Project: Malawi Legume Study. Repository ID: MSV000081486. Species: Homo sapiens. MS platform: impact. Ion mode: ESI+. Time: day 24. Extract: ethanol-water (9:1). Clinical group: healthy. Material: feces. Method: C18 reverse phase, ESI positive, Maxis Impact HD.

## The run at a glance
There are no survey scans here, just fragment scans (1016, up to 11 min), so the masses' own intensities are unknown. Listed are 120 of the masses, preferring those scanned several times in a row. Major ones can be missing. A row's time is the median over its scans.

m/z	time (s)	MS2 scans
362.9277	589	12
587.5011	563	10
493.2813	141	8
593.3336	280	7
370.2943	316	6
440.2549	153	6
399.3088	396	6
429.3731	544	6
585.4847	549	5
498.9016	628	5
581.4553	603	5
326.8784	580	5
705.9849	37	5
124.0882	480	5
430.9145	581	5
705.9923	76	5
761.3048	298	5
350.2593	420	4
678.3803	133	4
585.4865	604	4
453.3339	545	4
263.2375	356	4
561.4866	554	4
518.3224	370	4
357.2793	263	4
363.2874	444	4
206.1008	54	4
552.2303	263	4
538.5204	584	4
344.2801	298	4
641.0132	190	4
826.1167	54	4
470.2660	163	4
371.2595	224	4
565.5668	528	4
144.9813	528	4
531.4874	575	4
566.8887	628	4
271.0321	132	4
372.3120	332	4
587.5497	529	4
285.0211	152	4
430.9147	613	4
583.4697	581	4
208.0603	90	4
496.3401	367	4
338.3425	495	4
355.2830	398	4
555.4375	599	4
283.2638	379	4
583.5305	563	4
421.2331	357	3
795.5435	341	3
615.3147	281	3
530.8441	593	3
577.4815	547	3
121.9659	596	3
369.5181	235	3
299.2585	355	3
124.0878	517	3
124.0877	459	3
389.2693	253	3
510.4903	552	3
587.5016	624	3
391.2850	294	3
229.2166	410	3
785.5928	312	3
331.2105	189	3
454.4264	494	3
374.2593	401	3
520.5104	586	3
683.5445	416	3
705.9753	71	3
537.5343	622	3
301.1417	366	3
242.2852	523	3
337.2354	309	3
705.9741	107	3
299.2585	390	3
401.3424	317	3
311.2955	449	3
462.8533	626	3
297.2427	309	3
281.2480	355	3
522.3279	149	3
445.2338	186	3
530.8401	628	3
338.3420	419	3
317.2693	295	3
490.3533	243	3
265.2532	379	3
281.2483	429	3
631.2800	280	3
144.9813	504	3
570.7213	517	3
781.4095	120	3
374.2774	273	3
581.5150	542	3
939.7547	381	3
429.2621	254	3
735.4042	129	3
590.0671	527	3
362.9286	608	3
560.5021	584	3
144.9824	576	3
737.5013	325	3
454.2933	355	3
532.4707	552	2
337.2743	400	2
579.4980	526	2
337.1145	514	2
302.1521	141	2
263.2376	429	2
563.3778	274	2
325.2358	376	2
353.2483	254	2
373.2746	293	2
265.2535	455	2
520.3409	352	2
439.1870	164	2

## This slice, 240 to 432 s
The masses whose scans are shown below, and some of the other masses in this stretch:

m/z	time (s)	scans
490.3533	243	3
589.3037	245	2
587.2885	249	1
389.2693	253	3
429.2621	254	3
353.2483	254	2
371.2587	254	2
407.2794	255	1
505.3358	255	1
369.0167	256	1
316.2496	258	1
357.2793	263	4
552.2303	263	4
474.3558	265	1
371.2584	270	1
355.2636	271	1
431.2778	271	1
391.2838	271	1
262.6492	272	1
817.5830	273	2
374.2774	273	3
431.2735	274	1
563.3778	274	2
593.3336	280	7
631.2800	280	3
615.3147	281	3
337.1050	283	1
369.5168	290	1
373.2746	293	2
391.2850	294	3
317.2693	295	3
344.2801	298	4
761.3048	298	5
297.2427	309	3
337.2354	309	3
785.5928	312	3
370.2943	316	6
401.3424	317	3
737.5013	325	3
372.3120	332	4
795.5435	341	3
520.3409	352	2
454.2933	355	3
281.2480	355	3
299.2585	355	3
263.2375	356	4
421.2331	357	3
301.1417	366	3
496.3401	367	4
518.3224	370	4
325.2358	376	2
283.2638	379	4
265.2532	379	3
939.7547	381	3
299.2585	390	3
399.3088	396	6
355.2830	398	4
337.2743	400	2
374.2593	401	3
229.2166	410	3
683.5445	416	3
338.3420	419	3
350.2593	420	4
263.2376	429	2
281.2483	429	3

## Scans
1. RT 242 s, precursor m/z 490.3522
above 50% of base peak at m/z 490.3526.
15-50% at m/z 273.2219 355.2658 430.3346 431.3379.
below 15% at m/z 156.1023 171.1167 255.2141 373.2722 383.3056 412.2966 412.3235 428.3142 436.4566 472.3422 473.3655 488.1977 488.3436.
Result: Best ion formula, uncertain: C29H48NO5+.

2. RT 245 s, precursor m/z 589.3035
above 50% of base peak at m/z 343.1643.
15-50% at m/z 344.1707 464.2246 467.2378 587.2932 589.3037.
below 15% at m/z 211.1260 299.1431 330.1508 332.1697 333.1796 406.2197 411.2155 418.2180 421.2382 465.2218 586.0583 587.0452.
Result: C33H41N4O6+; most likely C33H40N4O6 as [M+H]+. No structure assigned. (p = 0.76). Likely class: Tetrapyrroles and derivatives.
Possible structures for C33H40N4O6 [M+H]+ (probability): 44% C=CC1=C(C)C(CC2=NC(=Cc3[nH]c(CC4NC(=O)C(C)=C4CC)c(C)c3CCC(=O)O)C(CCC(=O)O)=C2C)NC1=O; 4% C=CC1=C(C)C(=O)NC1CC1=NC(=Cc2[nH]c(CC3NC(=O)C(CC)=C3C)c(C)c2CCC(=O)O)C(CCC(=O)O)=C1C; 52% something else
Peaks: 299.1431: C22H19O+; 343.1643: C19H23N2O4+; 344.1707: C14H24N4O6+•; 418.2180: C30H28NO+; 589.3037: C33H41N4O6+ precursor

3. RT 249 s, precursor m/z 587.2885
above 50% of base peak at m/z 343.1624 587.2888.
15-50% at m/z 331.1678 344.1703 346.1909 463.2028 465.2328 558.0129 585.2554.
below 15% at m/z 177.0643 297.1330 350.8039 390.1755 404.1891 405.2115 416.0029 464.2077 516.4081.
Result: C33H39N4O6+; most likely C33H38N4O6 as [M+H]+. No structure assigned. (p = 0.89). Likely class: Tetrapyrroles and derivatives. A better scan would help confirm this.
Possible structures for C33H38N4O6 [M+H]+ (probability): 38% C=CC1=C(C)C(Cc2[nH]c(C=c3[nH]c(=CC4=NC(=O)C(C)C4=CC)c(C)c3CCC(=O)O)c(CCC(=O)O)c2C)NC1=O; 62% something else
Peaks: 297.1330: C15H21O6+; 331.1678: C21H21N3O+•; 343.1624: C14H23N4O6+; 344.1703: C14H24N4O6+•; 346.1909: C22H24N3O+; 404.1891: C28H24N2O+•; 463.2028: C30H27N2O3+; 587.2888: C33H39N4O6+ precursor

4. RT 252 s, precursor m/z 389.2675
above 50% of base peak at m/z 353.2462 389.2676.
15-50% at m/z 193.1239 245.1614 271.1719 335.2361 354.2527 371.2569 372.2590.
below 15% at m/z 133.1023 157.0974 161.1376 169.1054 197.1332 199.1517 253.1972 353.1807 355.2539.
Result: Best ion formula, uncertain: C24H37O4+.

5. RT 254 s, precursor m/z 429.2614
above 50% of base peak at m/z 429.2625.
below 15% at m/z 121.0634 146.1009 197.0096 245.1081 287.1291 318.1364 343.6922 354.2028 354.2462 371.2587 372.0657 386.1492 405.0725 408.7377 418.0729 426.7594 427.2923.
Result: Best ion formula, uncertain: C24H38NaO5+. A better scan would help confirm this.

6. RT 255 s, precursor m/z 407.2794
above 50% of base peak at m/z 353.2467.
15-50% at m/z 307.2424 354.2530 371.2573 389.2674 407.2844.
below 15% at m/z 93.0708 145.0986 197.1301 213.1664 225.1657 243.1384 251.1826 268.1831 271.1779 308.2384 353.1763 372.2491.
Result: C24H39O5+; most likely C24H38O5 as [M+H]+. No structure assigned. (p = 0.80). Likely class: Steroids and steroid derivatives.
Possible structures for C24H38O5 [M+H]+ (probability): 18% 3-alpha-7-beta-12-keto, CC(CCC(=O)O)C1CCC2C3C(O)CC4CC(O)CCC4(C)C3CC(=O)C12C; 4% 7-Ketodeoxycholic acid, CC(CCC(=O)O)C1CCC2C3C(=O)CC4CC(O)CCC4(C)C3CC(O)C12C; 3% CC1CCC(=O)OC2CC3C4C(O)CC5CC(O)CCC5(C)C4CC(O)C3(C)C12; 75% something else
Peaks: 93.0708: C7H9+; 307.2424: C23H31+; 353.2467: C24H33O2+ (loss of 3 H2O); 371.2573: C24H35O3+ (loss of 2 H2O); 389.2674: C24H37O4+ (loss of H2O); 407.2844: C24H39O5+ precursor

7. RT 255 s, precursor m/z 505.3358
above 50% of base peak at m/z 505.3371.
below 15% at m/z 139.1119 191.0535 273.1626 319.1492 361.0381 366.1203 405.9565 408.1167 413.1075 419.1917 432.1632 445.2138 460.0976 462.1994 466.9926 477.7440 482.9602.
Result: The ion is C24H50NaO9+. Another ion of the same compound would help confirm this.

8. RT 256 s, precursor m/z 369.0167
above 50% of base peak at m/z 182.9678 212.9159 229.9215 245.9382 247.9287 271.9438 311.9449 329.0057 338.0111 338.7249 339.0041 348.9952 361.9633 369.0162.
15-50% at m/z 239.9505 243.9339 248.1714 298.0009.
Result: Reads as inorganic or metal-containing ion. (p = 0.65)

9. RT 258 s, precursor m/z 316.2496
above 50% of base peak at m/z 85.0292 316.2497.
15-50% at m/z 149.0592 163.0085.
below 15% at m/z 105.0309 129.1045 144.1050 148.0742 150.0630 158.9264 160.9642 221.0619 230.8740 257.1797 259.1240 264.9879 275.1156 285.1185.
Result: The ion is C17H34NO4+. A better scan would help confirm this.

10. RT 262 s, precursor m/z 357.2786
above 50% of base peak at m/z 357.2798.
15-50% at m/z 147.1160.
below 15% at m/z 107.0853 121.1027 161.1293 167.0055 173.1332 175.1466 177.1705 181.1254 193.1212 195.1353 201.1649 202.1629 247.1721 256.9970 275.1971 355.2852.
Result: The ion is C24H37O2+.

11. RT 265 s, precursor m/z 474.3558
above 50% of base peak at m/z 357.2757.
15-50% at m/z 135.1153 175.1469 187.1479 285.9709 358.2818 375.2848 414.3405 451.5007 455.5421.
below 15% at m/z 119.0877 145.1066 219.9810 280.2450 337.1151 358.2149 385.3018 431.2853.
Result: Best ion formula, uncertain: C29H48NO4+. A better scan would help confirm this.

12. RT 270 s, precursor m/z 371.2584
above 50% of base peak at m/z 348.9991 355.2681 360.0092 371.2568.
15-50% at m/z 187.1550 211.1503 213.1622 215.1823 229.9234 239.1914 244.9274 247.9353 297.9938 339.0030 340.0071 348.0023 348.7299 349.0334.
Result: The ion is C24H35O3+. A better scan would help confirm this. Much of the strong signal is not assigned to this ion.

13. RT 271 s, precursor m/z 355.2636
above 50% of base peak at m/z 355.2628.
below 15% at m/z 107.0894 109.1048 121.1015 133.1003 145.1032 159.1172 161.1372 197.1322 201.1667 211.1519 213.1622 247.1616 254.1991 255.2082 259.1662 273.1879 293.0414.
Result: The ion is C24H35O2+.

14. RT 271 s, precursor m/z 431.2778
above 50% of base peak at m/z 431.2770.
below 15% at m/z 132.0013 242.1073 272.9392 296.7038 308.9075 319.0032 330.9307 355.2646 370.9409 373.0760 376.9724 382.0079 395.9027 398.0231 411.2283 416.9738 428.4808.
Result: The ion is C24H40NaO5+. A better scan would help confirm this.

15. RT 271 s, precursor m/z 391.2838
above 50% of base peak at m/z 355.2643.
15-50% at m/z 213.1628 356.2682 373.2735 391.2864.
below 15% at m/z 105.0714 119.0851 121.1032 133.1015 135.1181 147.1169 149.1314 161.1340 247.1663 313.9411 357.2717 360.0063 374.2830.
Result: The ion is C24H39O4+. (p = 0.97). Likely class: Steroids and steroid derivatives. A better scan would help confirm this.
Peaks: 119.0851: C9H11+; 133.1015: C10H13+; 147.1169: C11H15+; 355.2643: C24H35O2+ (loss of 2 H2O); 373.2735: C24H37O3+ (loss of H2O); 391.2864: C24H39O4+ precursor

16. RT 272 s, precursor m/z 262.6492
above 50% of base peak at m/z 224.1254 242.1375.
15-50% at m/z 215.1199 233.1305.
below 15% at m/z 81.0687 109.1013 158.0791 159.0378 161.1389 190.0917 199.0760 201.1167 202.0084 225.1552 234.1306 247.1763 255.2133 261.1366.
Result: Unassigned.

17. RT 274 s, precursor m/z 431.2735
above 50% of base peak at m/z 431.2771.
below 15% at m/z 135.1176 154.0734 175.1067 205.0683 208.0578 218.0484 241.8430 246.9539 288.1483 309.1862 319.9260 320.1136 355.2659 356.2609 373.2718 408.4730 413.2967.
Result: Low-mass fragments fit 135.1176 C10H15+.

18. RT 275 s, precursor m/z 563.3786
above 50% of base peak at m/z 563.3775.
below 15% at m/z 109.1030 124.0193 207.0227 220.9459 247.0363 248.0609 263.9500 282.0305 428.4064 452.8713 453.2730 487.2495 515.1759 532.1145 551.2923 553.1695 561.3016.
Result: Best ion formula, uncertain: C27H56NaO10+. Another ion of the same compound would help confirm this.

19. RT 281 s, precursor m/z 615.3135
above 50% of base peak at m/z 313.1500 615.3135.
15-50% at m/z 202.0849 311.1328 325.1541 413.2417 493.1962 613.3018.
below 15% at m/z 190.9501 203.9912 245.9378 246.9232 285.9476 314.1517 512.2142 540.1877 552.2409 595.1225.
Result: C33H44N4NaO6+; most likely C33H44N4O6 as [M+Na]+. No structure assigned. A better scan would help confirm this. (p = 0.70).
Possible structures for C33H44N4O6 [M+Na]+ (probability): 29% Urobilinogen, CCC1=C(C)C(Cc2[nH]c(Cc3[nH]c(CC4NC(=O)C(C)=C4CC)c(C)c3CCC(=O)O)c(CCC(=O)O)c2C)NC1=O; 71% something else
Peaks: 311.1328: C11H20N4NaO5+; 325.1541: C19H21N2O3+; 512.2142: C28H31N3NaO5+; 615.3135: C33H44N4NaO6+ precursor

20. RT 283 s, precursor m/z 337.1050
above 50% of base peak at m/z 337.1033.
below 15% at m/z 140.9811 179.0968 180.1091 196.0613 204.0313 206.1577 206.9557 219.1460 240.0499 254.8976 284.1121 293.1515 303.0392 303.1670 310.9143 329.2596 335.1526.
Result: The ion is C18H18NaO5+. Another ion of the same compound would help confirm this.

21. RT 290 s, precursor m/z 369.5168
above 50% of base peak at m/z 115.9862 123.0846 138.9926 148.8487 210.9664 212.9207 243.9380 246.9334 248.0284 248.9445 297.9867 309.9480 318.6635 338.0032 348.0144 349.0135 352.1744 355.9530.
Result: Reads as inorganic or metal-containing ion. (p = 0.65)

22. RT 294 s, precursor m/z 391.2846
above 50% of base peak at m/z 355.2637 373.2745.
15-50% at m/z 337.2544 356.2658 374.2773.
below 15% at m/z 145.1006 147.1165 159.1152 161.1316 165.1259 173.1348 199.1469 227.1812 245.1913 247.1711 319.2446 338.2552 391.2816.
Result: The ion is C24H39O4+. A better scan would help confirm this. (p = 0.98).
Peaks: 145.1006: C11H13+; 147.1165: C11H15+; 245.1913: C17H25O+; 337.2544: C24H33O+ (loss of 3 H2O); 355.2637: C24H35O2+ (loss of 2 H2O); 373.2745: C24H37O3+ (loss of H2O); 391.2816: C24H39O4+ precursor

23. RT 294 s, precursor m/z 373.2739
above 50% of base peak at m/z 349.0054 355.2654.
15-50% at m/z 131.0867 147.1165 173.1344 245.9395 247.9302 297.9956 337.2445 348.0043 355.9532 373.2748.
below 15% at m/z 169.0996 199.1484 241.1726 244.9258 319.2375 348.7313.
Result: C24H37O3+; most likely C24H36O3 as [M+H]+. No structure assigned. Much of the strong signal is not assigned to this ion.

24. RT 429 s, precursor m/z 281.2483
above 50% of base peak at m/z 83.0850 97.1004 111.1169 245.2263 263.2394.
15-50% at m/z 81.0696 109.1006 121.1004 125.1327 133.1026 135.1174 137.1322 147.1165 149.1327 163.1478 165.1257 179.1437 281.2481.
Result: C18H33O2+; most likely C18H32O2 as [M+H]+. No structure assigned. (p = 0.82). Likely class: Fatty Acyls.
Peaks: 81.0696: C6H9+; 83.0850: C6H11+; 97.1004: C7H13+; 109.1006: C8H13+; 111.1169: C8H15+; 121.1004: C9H13+; 125.1327: C9H17+; 135.1174: C10H15+; 137.1322: C10H17+; 147.1165: C11H15+; 149.1327: C11H17+; 163.1478: C12H19+; 179.1437: C12H19O+; 245.2263: C18H29+ (loss of 2 H2O); 281.2481: C18H33O2+ precursor

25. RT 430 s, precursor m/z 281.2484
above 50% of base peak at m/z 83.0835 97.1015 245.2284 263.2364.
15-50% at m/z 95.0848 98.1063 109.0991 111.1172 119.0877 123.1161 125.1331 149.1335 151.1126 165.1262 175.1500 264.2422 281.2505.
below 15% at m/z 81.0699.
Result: The ion is C18H33O2+. A better scan would help confirm this.

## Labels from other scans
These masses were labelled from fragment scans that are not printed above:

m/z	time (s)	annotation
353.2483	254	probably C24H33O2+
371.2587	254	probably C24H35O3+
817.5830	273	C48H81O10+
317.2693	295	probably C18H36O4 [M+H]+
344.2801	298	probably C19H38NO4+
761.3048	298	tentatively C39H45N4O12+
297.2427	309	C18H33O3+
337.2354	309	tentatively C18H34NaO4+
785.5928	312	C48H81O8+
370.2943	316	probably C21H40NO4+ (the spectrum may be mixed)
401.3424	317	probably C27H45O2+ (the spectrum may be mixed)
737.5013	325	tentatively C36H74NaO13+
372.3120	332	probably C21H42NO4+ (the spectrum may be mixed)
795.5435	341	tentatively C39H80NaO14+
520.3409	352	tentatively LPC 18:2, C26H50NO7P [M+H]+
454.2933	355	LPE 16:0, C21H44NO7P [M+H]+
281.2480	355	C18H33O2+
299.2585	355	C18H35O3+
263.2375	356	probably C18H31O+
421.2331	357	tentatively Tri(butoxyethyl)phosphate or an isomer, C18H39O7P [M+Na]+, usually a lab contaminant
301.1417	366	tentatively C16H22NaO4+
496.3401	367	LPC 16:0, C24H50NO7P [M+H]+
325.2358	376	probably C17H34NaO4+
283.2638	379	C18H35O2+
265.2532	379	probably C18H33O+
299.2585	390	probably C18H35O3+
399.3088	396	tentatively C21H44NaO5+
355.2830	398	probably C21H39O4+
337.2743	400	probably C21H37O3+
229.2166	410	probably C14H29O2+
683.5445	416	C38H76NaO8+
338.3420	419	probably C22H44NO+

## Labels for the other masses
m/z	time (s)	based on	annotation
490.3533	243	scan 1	tentatively C29H48NO5+
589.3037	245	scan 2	probably C33H40N4O6 [M+H]+
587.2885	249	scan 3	probably C33H38N4O6 [M+H]+
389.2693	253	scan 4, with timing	probably [M+H-H2O]+ of the molecule that gives 407.2794 (C24H38O5)
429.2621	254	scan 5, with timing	probably [M+Na]+ of the molecule that gives 407.2794 (C24H38O5)
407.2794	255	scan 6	probably C24H38O5 [M+H]+
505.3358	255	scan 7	probably C24H50NaO9+
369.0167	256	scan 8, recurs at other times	probably an inorganic or metal-containing ion (perhaps background, or a peak's tail)
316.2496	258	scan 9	probably C17H34NO4+
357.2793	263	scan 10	probably C24H37O2+
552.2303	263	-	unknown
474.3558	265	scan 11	tentatively C29H48NO4+
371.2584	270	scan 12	probably C24H35O3+ (the spectrum may be mixed)
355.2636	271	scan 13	probably C24H35O2+
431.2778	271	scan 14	probably C24H40NaO5+
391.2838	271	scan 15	probably C24H39O4+
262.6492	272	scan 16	unknown
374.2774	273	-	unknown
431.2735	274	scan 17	unknown
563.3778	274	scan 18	tentatively C27H56NaO10+
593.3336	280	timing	probably [M+H]+ of the molecule that gives 615.3147 (C33H44N4O6)
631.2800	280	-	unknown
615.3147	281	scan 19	probably C33H44N4O6 [M+Na]+
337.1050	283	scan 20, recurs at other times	probably C18H18NaO5+ (perhaps background, or a peak's tail)
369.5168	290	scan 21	probably an inorganic or metal-containing ion
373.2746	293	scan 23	probably C24H36O3 [M+H]+ (the spectrum may be mixed)
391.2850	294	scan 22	probably C24H39O4+
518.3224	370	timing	probably [M+Na]+ of the molecule that gives 496.3401 (LPC 16:0)
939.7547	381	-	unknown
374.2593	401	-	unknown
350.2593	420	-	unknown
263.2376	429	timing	probably [M+H-H2O]+ of the molecule that gives 281.2483 (C18H32O2)
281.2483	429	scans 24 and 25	probably C18H32O2 [M+H]+

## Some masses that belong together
- At 255 s, 3 masses probably come from one molecule, C24H38O5: 407.2794 [M+H]+, 429.2621 [M+Na]+ and 389.2693 [M+H-H2O]+.
- At 281 s, 2 masses probably come from one molecule, C33H44N4O6: 615.3147 [M+Na]+ and 593.3336 [M+H]+.
- At 367 s, 2 masses probably come from one molecule, LPC 16:0 (C24H50NO7P): 496.3401 [M+H]+ and 518.3224 [M+Na]+.
- At 429 s, 2 masses probably come from one molecule, C18H32O2: 281.2483 [M+H]+ and 263.2376 [M+H-H2O]+.